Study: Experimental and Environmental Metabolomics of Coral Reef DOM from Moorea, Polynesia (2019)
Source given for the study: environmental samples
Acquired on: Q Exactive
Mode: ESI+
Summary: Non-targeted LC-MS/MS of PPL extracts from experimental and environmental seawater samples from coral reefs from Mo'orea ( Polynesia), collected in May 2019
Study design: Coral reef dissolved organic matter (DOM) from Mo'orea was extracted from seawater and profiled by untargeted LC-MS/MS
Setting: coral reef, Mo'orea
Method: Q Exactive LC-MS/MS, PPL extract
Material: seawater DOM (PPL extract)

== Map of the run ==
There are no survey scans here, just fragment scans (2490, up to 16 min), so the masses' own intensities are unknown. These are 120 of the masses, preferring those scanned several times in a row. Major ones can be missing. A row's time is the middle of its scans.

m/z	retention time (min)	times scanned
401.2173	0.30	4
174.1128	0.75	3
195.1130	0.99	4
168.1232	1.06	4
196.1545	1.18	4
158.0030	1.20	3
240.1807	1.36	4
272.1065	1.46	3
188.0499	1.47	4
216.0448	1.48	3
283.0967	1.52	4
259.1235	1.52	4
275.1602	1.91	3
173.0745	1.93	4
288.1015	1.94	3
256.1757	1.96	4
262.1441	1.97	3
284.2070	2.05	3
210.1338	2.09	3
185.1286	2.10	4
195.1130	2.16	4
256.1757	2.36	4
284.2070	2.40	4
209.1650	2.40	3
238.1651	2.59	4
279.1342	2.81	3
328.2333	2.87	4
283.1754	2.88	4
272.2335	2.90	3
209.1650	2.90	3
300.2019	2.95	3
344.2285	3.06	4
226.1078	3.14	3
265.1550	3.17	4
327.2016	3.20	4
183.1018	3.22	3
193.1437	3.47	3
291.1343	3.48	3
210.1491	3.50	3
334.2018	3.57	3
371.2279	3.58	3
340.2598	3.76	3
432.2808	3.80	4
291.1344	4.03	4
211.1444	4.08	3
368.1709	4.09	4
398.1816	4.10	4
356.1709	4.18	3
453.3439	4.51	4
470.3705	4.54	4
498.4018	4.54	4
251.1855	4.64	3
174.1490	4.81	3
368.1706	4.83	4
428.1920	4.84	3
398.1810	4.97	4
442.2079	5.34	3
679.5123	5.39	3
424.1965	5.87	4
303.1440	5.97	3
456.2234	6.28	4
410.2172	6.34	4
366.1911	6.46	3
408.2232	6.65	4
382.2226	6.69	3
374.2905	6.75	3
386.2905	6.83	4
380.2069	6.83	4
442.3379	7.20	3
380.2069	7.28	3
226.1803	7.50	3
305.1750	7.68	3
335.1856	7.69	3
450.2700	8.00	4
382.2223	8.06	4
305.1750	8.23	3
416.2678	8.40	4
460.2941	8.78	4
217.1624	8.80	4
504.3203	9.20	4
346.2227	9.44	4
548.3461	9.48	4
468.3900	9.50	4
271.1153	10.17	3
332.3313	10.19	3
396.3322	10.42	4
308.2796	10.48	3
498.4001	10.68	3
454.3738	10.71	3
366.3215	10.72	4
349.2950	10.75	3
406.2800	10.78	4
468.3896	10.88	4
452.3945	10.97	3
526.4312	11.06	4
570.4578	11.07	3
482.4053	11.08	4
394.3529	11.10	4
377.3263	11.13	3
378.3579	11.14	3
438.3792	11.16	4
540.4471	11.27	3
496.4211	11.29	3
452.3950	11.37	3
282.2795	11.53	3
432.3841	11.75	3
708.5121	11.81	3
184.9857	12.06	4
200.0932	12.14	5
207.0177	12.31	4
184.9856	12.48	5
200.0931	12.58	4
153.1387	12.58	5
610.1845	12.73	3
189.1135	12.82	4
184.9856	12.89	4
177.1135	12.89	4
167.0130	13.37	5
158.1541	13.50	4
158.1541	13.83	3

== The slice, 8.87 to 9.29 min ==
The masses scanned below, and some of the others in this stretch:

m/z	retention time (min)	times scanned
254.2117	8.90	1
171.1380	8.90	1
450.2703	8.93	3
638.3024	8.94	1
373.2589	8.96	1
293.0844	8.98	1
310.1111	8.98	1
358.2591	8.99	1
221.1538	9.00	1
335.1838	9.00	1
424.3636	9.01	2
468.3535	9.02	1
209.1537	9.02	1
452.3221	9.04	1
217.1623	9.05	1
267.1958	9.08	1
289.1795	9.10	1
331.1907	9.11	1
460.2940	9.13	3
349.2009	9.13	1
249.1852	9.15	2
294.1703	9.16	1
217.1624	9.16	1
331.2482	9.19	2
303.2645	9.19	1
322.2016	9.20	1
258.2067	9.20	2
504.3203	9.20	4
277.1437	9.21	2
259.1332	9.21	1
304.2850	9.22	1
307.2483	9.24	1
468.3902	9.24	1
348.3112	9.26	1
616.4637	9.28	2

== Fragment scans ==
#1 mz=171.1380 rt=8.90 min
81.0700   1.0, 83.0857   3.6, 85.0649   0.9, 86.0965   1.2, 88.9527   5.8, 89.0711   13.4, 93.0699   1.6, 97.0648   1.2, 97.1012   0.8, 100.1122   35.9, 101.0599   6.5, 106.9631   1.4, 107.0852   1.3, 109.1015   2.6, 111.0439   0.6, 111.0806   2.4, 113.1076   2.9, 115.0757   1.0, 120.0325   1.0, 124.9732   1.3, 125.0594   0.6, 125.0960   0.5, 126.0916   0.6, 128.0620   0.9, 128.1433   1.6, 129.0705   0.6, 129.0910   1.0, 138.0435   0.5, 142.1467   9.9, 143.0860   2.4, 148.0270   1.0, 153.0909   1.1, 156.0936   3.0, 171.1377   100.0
C10H19O2+; most likely C10H18O2 as [M+H]+. No structure assigned.

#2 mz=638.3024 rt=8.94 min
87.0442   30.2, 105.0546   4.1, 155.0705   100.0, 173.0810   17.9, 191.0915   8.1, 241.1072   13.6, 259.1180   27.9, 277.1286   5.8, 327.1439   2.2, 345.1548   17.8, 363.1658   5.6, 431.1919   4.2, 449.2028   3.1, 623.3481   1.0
Likely CC(O)CC(=O)OC(C)CC(=O)OC(C)CC(=O)OC(C)CC(=O)OC(C)CC(=O)OC(C)CC(=O)OC(C)CC(=O)O (C28H44O15, [M+NH4]+). Class: Carboxylic acids and derivatives.
Peak assignments:
- m/z 431.1919 C20H31O10+
- m/z 363.1658 C16H27O9+
- m/z 345.1548 C16H25O8+
- m/z 277.1286 C12H21O7+
- m/z 259.1180 C12H19O6+
- m/z 241.1072 C12H17O5+
- m/z 191.0915 C8H15O5+
- m/z 173.0810 C8H13O4+
- m/z 155.0705 C8H11O3+
- m/z 105.0546 C4H9O3+
- m/z 87.0442 C4H7O2+
Chance of each structure for C28H44O15 [M+NH4]+:
- CC(O)CC(=O)OC(C)CC(=O)OC(C)CC(=O)OC(C)CC(=O)OC(C)CC(=O)OC(C)CC(=O)OC(C)CC(=O)O 75%
- other 25%

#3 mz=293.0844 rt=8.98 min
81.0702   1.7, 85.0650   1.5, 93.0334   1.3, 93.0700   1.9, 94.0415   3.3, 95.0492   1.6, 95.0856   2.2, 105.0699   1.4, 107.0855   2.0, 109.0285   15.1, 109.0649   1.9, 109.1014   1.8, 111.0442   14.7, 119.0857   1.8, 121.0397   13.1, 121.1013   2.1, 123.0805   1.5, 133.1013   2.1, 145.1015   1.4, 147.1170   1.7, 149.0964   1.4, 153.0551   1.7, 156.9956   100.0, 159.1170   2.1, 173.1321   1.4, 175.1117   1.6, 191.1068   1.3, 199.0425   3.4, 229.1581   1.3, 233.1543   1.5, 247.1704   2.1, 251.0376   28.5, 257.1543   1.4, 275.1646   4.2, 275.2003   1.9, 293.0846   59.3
Tentatively 4-((4-Isopropoxyphenyl)sulfonyl)phenol, CC(C)Oc1ccc(S(=O)(=O)c2ccc(O)cc2)cc1 (C15H16O4S, [M+H]+). Class: Benzene and substituted derivatives.
Peak assignments:
- m/z 293.0846 precursor
- m/z 251.0376 C12H11O4S+ loss of C3H6
- m/z 156.9956 C6H5O3S+
- m/z 111.0442 C6H7O2+
- m/z 109.0285 C6H5O2+
Chance of each structure for C15H16O4S [M+H]+:
- 4-((4-Isopropoxyphenyl)sulfonyl)phenol, CC(C)Oc1ccc(S(=O)(=O)c2ccc(O)cc2)cc1 52%
- other 48%

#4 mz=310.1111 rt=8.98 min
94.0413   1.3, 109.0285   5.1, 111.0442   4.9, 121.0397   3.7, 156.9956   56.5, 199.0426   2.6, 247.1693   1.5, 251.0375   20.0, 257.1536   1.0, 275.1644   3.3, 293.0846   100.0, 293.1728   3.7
Appears at about the same time as scan 3, and together they fit one molecule, C15H16O4S, as [M+H]+ there and [M+NH4]+ here. The ion is then C15H20NO4S+.
Peak assignments:
- m/z 293.0846 C15H17O4S+ loss of NH3
- m/z 251.0375 C12H11O4S+ loss of C3H9N
- m/z 156.9956 C6H5O3S+
- m/z 111.0442 C6H7O2+
- m/z 109.0285 C6H5O2+

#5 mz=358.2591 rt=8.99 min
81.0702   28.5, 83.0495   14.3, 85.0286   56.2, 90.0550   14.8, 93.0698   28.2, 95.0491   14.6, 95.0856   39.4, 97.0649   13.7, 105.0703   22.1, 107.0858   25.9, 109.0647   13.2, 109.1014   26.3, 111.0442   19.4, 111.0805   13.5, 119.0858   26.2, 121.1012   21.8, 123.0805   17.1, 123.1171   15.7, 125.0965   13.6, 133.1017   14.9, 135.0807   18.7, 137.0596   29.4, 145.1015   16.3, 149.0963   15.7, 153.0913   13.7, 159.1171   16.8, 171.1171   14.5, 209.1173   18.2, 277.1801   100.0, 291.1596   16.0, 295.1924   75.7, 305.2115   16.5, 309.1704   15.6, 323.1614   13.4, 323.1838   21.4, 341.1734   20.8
C19H36NO5+; most likely C19H32O5 as [M+NH4]+. No structure assigned.
Peak assignments:
- m/z 305.2115 C19H29O3+ loss of 2 H2O + NH3
- m/z 277.1801 C17H25O3+
- m/z 171.1171 C13H15+
- m/z 159.1171 C12H15+
- m/z 153.0913 C9H13O2+
- m/z 149.0963 C10H13O+
- m/z 145.1015 C11H13+
- m/z 137.0596 C8H9O2+
- m/z 135.0807 C9H11O+
- m/z 133.1017 C10H13+
- m/z 125.0965 C8H13O+
- m/z 123.1171 C9H15+
- m/z 123.0805 C8H11O+
- m/z 121.1012 C9H13+
- m/z 119.0858 C9H11+
- m/z 111.0805 C7H11O+
- m/z 111.0442 C6H7O2+
- m/z 109.1014 C8H13+
- m/z 109.0647 C7H9O+
- m/z 107.0858 C8H11+
- m/z 105.0703 C8H9+
- m/z 97.0649 C6H9O+
- m/z 95.0856 C7H11+
- m/z 95.0491 C6H7O+
- m/z 93.0698 C7H9+
- m/z 85.0286 C4H5O2+
- m/z 83.0495 C5H7O+
- m/z 81.0702 C6H9+

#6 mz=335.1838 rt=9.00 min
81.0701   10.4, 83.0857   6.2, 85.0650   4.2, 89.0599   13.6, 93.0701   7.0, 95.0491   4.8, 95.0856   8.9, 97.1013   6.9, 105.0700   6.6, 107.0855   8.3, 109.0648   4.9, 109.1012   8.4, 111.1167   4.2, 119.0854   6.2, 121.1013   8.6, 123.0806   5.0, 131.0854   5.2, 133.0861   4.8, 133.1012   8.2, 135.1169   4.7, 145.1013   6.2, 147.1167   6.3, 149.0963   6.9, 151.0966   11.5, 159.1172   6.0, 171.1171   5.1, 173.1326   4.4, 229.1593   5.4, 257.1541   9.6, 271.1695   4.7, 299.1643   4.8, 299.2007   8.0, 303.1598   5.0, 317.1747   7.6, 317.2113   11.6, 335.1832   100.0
C17H28NaO5+; most likely C17H28O5 as [M+Na]+. No structure assigned. Another ion of the same compound would help confirm this.
Peak assignments:
- m/z 335.1832 precursor
- m/z 257.1541 C17H21O2+
- m/z 229.1593 C16H21O+
- m/z 173.1326 C13H17+
- m/z 171.1171 C13H15+
- m/z 159.1172 C12H15+
- m/z 151.0966 C6H15O4+
- m/z 149.0963 C10H13O+
- m/z 147.1167 C11H15+
- m/z 145.1013 C11H13+
- m/z 135.1169 C10H15+
- m/z 133.1012 C10H13+
- m/z 131.0854 C10H11+
- m/z 123.0806 C8H11O+
- m/z 121.1013 C9H13+
- m/z 119.0854 C9H11+
- m/z 111.1167 C8H15+
- m/z 109.1012 C8H13+
- m/z 109.0648 C7H9O+
- m/z 107.0855 C8H11+
- m/z 105.0700 C8H9+
- m/z 97.1013 C7H13+
- m/z 95.0856 C7H11+
- m/z 95.0491 C6H7O+
- m/z 93.0701 C7H9+
- m/z 85.0650 C5H9O+
- m/z 83.0857 C6H11+
- m/z 81.0701 C6H9+

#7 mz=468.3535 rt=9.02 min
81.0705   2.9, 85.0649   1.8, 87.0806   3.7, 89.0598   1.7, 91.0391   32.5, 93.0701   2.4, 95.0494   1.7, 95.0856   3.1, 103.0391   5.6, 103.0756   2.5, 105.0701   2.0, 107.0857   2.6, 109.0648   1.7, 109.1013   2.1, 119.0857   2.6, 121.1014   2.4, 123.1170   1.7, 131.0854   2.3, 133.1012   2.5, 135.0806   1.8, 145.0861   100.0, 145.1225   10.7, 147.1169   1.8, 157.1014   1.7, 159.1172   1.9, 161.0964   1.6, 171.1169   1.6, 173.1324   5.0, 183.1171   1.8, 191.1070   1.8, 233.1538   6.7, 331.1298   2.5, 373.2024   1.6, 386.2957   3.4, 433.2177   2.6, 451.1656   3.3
Tentative composition C23H50NO8+. Another ion of the same compound would help confirm this.
Peak assignments:
- m/z 233.1538 C15H21O2+
- m/z 173.1324 C13H17+
- m/z 145.1225 C8H17O2+
- m/z 145.0861 C7H13O3+
- m/z 103.0391 C4H7O3+
- m/z 91.0391 C3H7O3+

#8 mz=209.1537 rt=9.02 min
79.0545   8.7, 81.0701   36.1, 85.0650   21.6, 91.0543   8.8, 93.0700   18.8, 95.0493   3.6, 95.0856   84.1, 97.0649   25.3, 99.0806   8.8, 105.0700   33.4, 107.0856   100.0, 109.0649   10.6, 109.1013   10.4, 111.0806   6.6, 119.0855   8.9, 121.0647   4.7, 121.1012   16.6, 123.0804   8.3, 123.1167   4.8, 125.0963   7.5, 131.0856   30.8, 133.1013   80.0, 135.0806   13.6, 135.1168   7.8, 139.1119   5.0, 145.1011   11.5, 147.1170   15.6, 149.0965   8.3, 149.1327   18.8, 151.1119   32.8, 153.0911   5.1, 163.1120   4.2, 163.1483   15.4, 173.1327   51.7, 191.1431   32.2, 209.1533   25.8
The ion is C13H21O2+.
Peak assignments:
- m/z 209.1533 precursor
- m/z 191.1431 C13H19O+ loss of H2O
- m/z 173.1327 C13H17+ loss of 2 H2O
- m/z 163.1483 C12H19+ loss of CH2O2
- m/z 163.1120 C11H15O+ loss of C2H6O
- m/z 153.0911 C9H13O2+ loss of C4H8
- m/z 151.1119 C10H15O+ loss of C3H6O
- m/z 149.1327 C11H17+ loss of C2H4O2
- m/z 149.0965 C10H13O+ loss of C3H8O
- m/z 147.1170 C11H15+ loss of C2H6O2
- m/z 145.1011 C11H13+
- m/z 139.1119 C9H15O+ loss of C4H6O
- m/z 135.1168 C10H15+ loss of C3H6O2
- m/z 135.0806 C9H11O+ loss of C4H10O
- m/z 133.1013 C10H13+ loss of C3H8O2
- m/z 131.0856 C10H11+
- m/z 125.0963 C8H13O+ loss of C5H8O
- m/z 123.1167 C9H15+ loss of C4H6O2
- m/z 123.0804 C8H11O+ loss of C5H10O
- m/z 121.1012 C9H13+ loss of C4H8O2
- m/z 121.0647 C8H9O+ loss of C5H12O
- m/z 119.0855 C9H11+ loss of C4H10O2
- m/z 111.0806 C7H11O+ loss of C6H10O
- m/z 109.1013 C8H13+
- m/z 109.0649 C7H9O+
- m/z 107.0856 C8H11+
- m/z 105.0700 C8H9+
- m/z 99.0806 C6H11O+
- m/z 97.0649 C6H9O+
- m/z 95.0856 C7H11+
- m/z 93.0700 C7H9+
- m/z 91.0543 C7H7+
- m/z 85.0650 C5H9O+
- m/z 81.0701 C6H9+
- m/z 79.0545 C6H7+

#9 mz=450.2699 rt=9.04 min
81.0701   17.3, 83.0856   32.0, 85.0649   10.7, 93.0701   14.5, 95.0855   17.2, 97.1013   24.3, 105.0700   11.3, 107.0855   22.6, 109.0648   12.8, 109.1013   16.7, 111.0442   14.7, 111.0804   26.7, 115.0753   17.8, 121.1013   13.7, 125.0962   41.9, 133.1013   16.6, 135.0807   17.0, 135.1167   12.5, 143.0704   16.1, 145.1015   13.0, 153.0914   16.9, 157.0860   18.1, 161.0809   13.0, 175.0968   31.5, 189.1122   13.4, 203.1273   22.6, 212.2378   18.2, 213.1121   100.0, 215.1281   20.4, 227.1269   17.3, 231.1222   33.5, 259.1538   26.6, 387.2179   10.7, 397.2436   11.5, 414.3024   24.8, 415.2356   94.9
C21H40NO9+; most likely C21H36O9 as [M+NH4]+. No structure assigned.
Peak assignments:
- m/z 397.2436 C18H37O9+ loss of C3H3N
- m/z 259.1538 C13H23O5+
- m/z 231.1222 C11H19O5+
- m/z 215.1281 C11H19O4+
- m/z 213.1121 C11H17O4+
- m/z 212.2378 C14H30N+
- m/z 203.1273 C10H19O4+
- m/z 189.1122 C9H17O4+
- m/z 175.0968 C8H15O4+
- m/z 161.0809 C7H13O4+
- m/z 157.0860 C8H13O3+
- m/z 153.0914 C9H13O2+
- m/z 145.1015 C11H13+
- m/z 143.0704 C7H11O3+
- m/z 135.1167 C10H15+
- m/z 135.0807 C9H11O+
- m/z 133.1013 C10H13+
- m/z 125.0962 C8H13O+
- m/z 121.1013 C9H13+
- m/z 115.0753 C6H11O2+
- m/z 111.0804 C7H11O+
- m/z 111.0442 C6H7O2+
- m/z 109.1013 C8H13+
- m/z 109.0648 C7H9O+
- m/z 107.0855 C8H11+
- m/z 105.0700 C8H9+
- m/z 97.1013 C7H13+
- m/z 95.0855 C7H11+
- m/z 93.0701 C7H9+
- m/z 85.0649 C5H9O+
- m/z 83.0856 C6H11+
- m/z 81.0701 C6H9+

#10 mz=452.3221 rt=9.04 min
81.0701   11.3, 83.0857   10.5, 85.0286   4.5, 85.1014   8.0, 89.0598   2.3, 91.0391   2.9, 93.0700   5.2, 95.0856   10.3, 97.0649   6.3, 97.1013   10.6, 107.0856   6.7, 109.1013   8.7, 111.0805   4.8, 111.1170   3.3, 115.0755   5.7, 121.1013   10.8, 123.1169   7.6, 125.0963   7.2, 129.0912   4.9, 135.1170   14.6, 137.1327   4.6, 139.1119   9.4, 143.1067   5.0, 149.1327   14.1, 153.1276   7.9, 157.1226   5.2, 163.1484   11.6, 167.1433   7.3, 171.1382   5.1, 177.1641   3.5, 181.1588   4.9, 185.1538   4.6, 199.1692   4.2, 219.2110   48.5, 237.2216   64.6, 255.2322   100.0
C22H46NO8+; most likely C22H42O8 as [M+NH4]+. No structure assigned. Class: Fatty Acyls.
Peak assignments:
- m/z 255.2322 C16H31O2+
- m/z 237.2216 C16H29O+
- m/z 219.2110 C16H27+
- m/z 199.1692 C12H23O2+
- m/z 185.1538 C11H21O2+
- m/z 181.1588 C12H21O+
- m/z 171.1382 C10H19O2+
- m/z 167.1433 C11H19O+
- m/z 163.1484 C12H19+
- m/z 157.1226 C9H17O2+
- m/z 153.1276 C10H17O+
- m/z 149.1327 C11H17+
- m/z 143.1067 C8H15O2+
- m/z 139.1119 C9H15O+
- m/z 137.1327 C10H17+
- m/z 135.1170 C10H15+
- m/z 129.0912 C7H13O2+
- m/z 125.0963 C8H13O+
- m/z 123.1169 C9H15+
- m/z 121.1013 C9H13+
- m/z 115.0755 C6H11O2+
- m/z 111.0805 C7H11O+
- m/z 109.1013 C8H13+
- m/z 107.0856 C8H11+
- m/z 97.1013 C7H13+
- m/z 97.0649 C6H9O+
- m/z 95.0856 C7H11+
- m/z 93.0700 C7H9+
- m/z 85.1014 C6H13+
- m/z 85.0286 C4H5O2+
- m/z 83.0857 C6H11+
- m/z 81.0701 C6H9+

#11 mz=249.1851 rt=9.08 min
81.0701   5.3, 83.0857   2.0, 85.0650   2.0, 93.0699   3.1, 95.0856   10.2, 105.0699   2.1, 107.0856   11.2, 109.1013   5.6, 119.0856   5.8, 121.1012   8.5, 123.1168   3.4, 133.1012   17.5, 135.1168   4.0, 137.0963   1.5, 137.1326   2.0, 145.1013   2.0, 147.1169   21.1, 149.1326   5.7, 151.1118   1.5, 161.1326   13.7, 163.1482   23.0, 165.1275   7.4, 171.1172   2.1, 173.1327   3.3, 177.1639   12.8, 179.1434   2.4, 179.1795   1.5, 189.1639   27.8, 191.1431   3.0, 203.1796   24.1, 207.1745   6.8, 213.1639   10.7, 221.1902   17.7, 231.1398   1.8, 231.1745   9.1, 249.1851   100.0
The ion is C16H25O2+.
Peak assignments:
- m/z 249.1851 precursor
- m/z 231.1745 C16H23O+ loss of H2O
- m/z 221.1902 C15H25O+ loss of CO
- m/z 213.1639 C16H21+ loss of 2 H2O
- m/z 207.1745 C14H23O+ loss of C2H2O
- m/z 203.1796 C15H23+ loss of CH2O2
- m/z 191.1431 C13H19O+ loss of C3H6O
- m/z 189.1639 C14H21+ loss of C2H4O2
- m/z 179.1795 C13H23+ loss of C3H2O2
- m/z 179.1434 C12H19O+ loss of C4H6O
- m/z 177.1639 C13H21+ loss of C3H4O2
- m/z 173.1327 C13H17+ loss of C3H8O2
- m/z 171.1172 C13H15+
- m/z 165.1275 C11H17O+ loss of C5H8O
- m/z 163.1482 C12H19+ loss of C4H6O2
- m/z 161.1326 C12H17+ loss of C4H8O2
- m/z 151.1118 C10H15O+ loss of C6H10O
- m/z 149.1326 C11H17+
- m/z 147.1169 C11H15+
- m/z 145.1013 C11H13+
- m/z 137.1326 C10H17+
- m/z 137.0963 C9H13O+
- m/z 135.1168 C10H15+
- m/z 133.1012 C10H13+
- m/z 123.1168 C9H15+
- m/z 121.1012 C9H13+
- m/z 119.0856 C9H11+
- m/z 109.1013 C8H13+
- m/z 107.0856 C8H11+
- m/z 105.0699 C8H9+
- m/z 95.0856 C7H11+
- m/z 93.0699 C7H9+
- m/z 85.0650 C5H9O+
- m/z 83.0857 C6H11+
- m/z 81.0701 C6H9+

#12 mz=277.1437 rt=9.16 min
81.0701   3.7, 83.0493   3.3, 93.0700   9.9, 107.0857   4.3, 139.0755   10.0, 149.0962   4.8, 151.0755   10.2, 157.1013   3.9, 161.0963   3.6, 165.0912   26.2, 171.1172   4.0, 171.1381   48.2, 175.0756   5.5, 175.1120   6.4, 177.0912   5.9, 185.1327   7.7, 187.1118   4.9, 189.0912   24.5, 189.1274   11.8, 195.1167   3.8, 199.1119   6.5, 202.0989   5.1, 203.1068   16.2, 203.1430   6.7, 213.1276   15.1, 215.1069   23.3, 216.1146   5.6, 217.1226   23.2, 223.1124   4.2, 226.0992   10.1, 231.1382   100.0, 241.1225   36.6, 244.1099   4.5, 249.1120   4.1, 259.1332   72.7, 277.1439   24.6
The ion is C16H21O4+.
Peak assignments:
- m/z 277.1439 precursor
- m/z 259.1332 C16H19O3+ loss of H2O
- m/z 249.1120 C14H17O4+ loss of C2H4
- m/z 241.1225 C16H17O2+ loss of 2 H2O
- m/z 231.1382 C15H19O2+ loss of CH2O2
- m/z 226.0992 C15H14O2+•
- m/z 223.1124 C16H15O+ loss of 3 H2O
- m/z 217.1226 C14H17O2+ loss of C2H4O2
- m/z 215.1069 C14H15O2+ loss of C2H6O2
- m/z 213.1276 C15H17O+ loss of CH2O2 + H2O
- m/z 203.1430 C14H19O+ loss of C2H2O3
- m/z 203.1068 C13H15O2+ loss of C3H6O2
- m/z 199.1119 C14H15O+ loss of C2H6O3
- m/z 189.1274 C13H17O+ loss of C3H4O3
- m/z 189.0912 C12H13O2+ loss of C4H8O2
- m/z 187.1118 C13H15O+ loss of C3H6O3
- m/z 185.1327 C14H17+ loss of C2H4O4
- m/z 177.0912 C11H13O2+
- m/z 175.1120 C12H15O+
- m/z 175.0756 C11H11O2+
- m/z 171.1172 C13H15+
- m/z 165.0912 C10H13O2+
- m/z 151.0755 C9H11O2+
- m/z 149.0962 C10H13O+
- m/z 139.0755 C8H11O2+
- m/z 107.0857 C8H11+
- m/z 93.0700 C7H9+

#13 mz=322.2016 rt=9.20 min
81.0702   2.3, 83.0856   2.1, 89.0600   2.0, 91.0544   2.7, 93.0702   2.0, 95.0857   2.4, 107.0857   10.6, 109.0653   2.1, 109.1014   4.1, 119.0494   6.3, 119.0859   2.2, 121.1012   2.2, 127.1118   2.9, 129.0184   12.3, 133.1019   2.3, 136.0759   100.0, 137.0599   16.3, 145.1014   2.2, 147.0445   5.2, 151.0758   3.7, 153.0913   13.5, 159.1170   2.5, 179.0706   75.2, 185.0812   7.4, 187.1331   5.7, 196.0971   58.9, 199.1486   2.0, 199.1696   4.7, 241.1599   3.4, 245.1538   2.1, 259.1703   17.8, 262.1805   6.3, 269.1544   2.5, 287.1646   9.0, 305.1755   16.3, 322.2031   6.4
The ion is C18H28NO4+. Class: Carboxylic acids and derivatives.
Peak assignments:
- m/z 322.2031 precursor
- m/z 305.1755 C18H25O4+ loss of NH3
- m/z 287.1646 C18H23O3+ loss of H2O + NH3
- m/z 262.1805 C16H24NO2+ loss of C2H4O2
- m/z 259.1703 C17H23O2+ loss of CH5NO2
- m/z 199.1696 C12H23O2+
- m/z 196.0971 C10H14NO3+
- m/z 187.1331 C10H19O3+
- m/z 185.0812 C9H13O4+
- m/z 179.0706 C10H11O3+
- m/z 153.0913 C9H13O2+
- m/z 147.0445 C9H7O2+
- m/z 137.0599 C8H9O2+
- m/z 136.0759 C8H10NO+
- m/z 129.0184 C5H5O4+
- m/z 119.0494 C8H7O+
- m/z 109.1014 C8H13+
- m/z 107.0857 C8H11+

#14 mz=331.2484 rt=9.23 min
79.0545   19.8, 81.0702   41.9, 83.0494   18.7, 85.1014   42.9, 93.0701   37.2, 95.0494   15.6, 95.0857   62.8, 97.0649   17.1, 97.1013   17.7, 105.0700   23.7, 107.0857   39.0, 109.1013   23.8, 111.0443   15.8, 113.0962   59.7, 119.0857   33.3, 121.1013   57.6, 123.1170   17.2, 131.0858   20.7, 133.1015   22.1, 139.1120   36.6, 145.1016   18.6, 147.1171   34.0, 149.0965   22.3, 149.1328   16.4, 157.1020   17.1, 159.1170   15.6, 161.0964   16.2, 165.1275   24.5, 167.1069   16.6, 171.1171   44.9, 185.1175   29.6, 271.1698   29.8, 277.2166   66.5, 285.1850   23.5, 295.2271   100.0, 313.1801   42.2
C18H35O5+; most likely C18H34O5 as [M+H]+. No structure assigned.
Peak assignments:
- m/z 295.2271 C18H31O3+ loss of 2 H2O
- m/z 277.2166 C18H29O2+ loss of 3 H2O
- m/z 185.1175 C10H17O3+
- m/z 171.1171 C13H15+
- m/z 167.1069 C10H15O2+
- m/z 165.1275 C11H17O+
- m/z 161.0964 C11H13O+
- m/z 159.1170 C12H15+
- m/z 157.1020 C12H13+
- m/z 149.1328 C11H17+
- m/z 149.0965 C10H13O+
- m/z 147.1171 C11H15+
- m/z 145.1016 C11H13+
- m/z 139.1120 C9H15O+
- m/z 133.1015 C10H13+
- m/z 131.0858 C10H11+
- m/z 123.1170 C9H15+
- m/z 121.1013 C9H13+
- m/z 119.0857 C9H11+
- m/z 113.0962 C7H13O+
- m/z 111.0443 C6H7O2+
- m/z 109.1013 C8H13+
- m/z 107.0857 C8H11+
- m/z 105.0700 C8H9+
- m/z 97.1013 C7H13+
- m/z 97.0649 C6H9O+
- m/z 95.0857 C7H11+
- m/z 95.0494 C6H7O+
- m/z 93.0701 C7H9+
- m/z 85.1014 C6H13+
- m/z 83.0494 C5H7O+
- m/z 81.0702 C6H9+
- m/z 79.0545 C6H7+

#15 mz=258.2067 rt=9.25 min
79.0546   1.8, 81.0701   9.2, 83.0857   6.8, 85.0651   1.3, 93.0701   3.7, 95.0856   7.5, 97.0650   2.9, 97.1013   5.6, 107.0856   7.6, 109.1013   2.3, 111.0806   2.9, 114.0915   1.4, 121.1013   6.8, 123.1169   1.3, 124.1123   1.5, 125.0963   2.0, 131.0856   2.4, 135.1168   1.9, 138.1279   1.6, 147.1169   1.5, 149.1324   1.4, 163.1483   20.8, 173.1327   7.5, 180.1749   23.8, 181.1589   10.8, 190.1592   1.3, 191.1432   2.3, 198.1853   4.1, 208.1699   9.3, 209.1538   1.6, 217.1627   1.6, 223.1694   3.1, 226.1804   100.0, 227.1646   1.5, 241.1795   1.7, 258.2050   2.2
The ion is C14H28NO3+. Class: Fatty Acyls.
Peak assignments:
- m/z 258.2050 precursor
- m/z 226.1804 C13H24NO2+ loss of CH4O
- m/z 208.1699 C13H22NO+
- m/z 198.1853 C12H24NO+ loss of C2H4O2
- m/z 181.1589 C12H21O+ loss of C2H7NO2
- m/z 180.1749 C12H22N+ loss of C2H6O3
- m/z 173.1327 C13H17+
- m/z 163.1483 C12H19+
- m/z 121.1013 C9H13+
- m/z 107.0856 C8H11+
- m/z 97.1013 C7H13+
- m/z 95.0856 C7H11+
- m/z 83.0857 C6H11+
- m/z 81.0701 C6H9+

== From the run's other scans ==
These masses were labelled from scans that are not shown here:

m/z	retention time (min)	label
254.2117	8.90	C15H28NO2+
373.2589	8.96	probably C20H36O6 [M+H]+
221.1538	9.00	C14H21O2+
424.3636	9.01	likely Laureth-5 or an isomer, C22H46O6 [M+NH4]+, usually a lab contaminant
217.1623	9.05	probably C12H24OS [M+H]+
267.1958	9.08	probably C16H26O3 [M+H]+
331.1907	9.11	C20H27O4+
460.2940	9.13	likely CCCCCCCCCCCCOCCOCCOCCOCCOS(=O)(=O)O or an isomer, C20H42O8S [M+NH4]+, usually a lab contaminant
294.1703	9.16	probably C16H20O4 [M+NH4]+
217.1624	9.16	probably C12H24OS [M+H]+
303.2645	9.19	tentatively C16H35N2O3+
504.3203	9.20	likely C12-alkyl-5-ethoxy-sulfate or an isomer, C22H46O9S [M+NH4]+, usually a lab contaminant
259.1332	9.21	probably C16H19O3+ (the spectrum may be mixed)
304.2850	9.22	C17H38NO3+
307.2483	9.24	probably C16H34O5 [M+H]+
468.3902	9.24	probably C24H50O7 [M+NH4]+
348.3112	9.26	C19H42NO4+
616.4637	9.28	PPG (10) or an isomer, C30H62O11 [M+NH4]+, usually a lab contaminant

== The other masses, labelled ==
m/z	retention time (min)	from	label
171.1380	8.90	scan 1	probably C10H18O2 [M+H]+
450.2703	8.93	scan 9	probably C21H36O9 [M+NH4]+
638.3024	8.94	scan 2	likely CC(O)CC(=O)OC(C)CC(=O)OC(C)CC(=O)OC(C)CC(=O)OC(C)CC(=O)OC(C)CC(=O)OC(C)CC(=O)O, C28H44O15 [M+NH4]+, usually a lab contaminant
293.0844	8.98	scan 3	tentatively 4-((4-Isopropoxyphenyl)sulfonyl)phenol, C15H16O4S [M+H]+, usually a lab contaminant
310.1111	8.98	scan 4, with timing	probably [M+NH4]+ of the molecule that gives 293.0844 (tentatively 4-((4-Isopropoxyphenyl)sulfonyl)phenol), usually a lab contaminant
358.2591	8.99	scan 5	probably C19H32O5 [M+NH4]+
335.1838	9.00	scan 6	probably C17H28O5 [M+Na]+
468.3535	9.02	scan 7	tentatively C23H50NO8+
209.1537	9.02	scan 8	C13H21O2+
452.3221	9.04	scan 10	probably C22H42O8 [M+NH4]+
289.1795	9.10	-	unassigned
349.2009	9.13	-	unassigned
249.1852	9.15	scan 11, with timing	probably [M+H-H2O]+ of the molecule that gives 267.1958 (C16H26O3)
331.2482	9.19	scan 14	probably C18H34O5 [M+H]+
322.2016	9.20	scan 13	C18H28NO4+
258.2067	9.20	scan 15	C14H28NO3+
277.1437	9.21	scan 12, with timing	probably [M+H]+ of the molecule that gives 294.1703 (C16H20O4)

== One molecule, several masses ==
- At 8.98 min, 2 masses probably come from one molecule, tentatively 4-((4-Isopropoxyphenyl)sulfonyl)phenol (C15H16O4S), usually a lab contaminant: 293.0844 [M+H]+ and 310.1111 [M+NH4]+.
- At 9.08 min, 2 masses probably come from one molecule, C16H26O3: 267.1958 [M+H]+ and 249.1852 [M+H-H2O]+.
- At 9.16 min, 2 masses probably come from one molecule, C16H20O4: 294.1703 [M+NH4]+ and 277.1437 [M+H]+.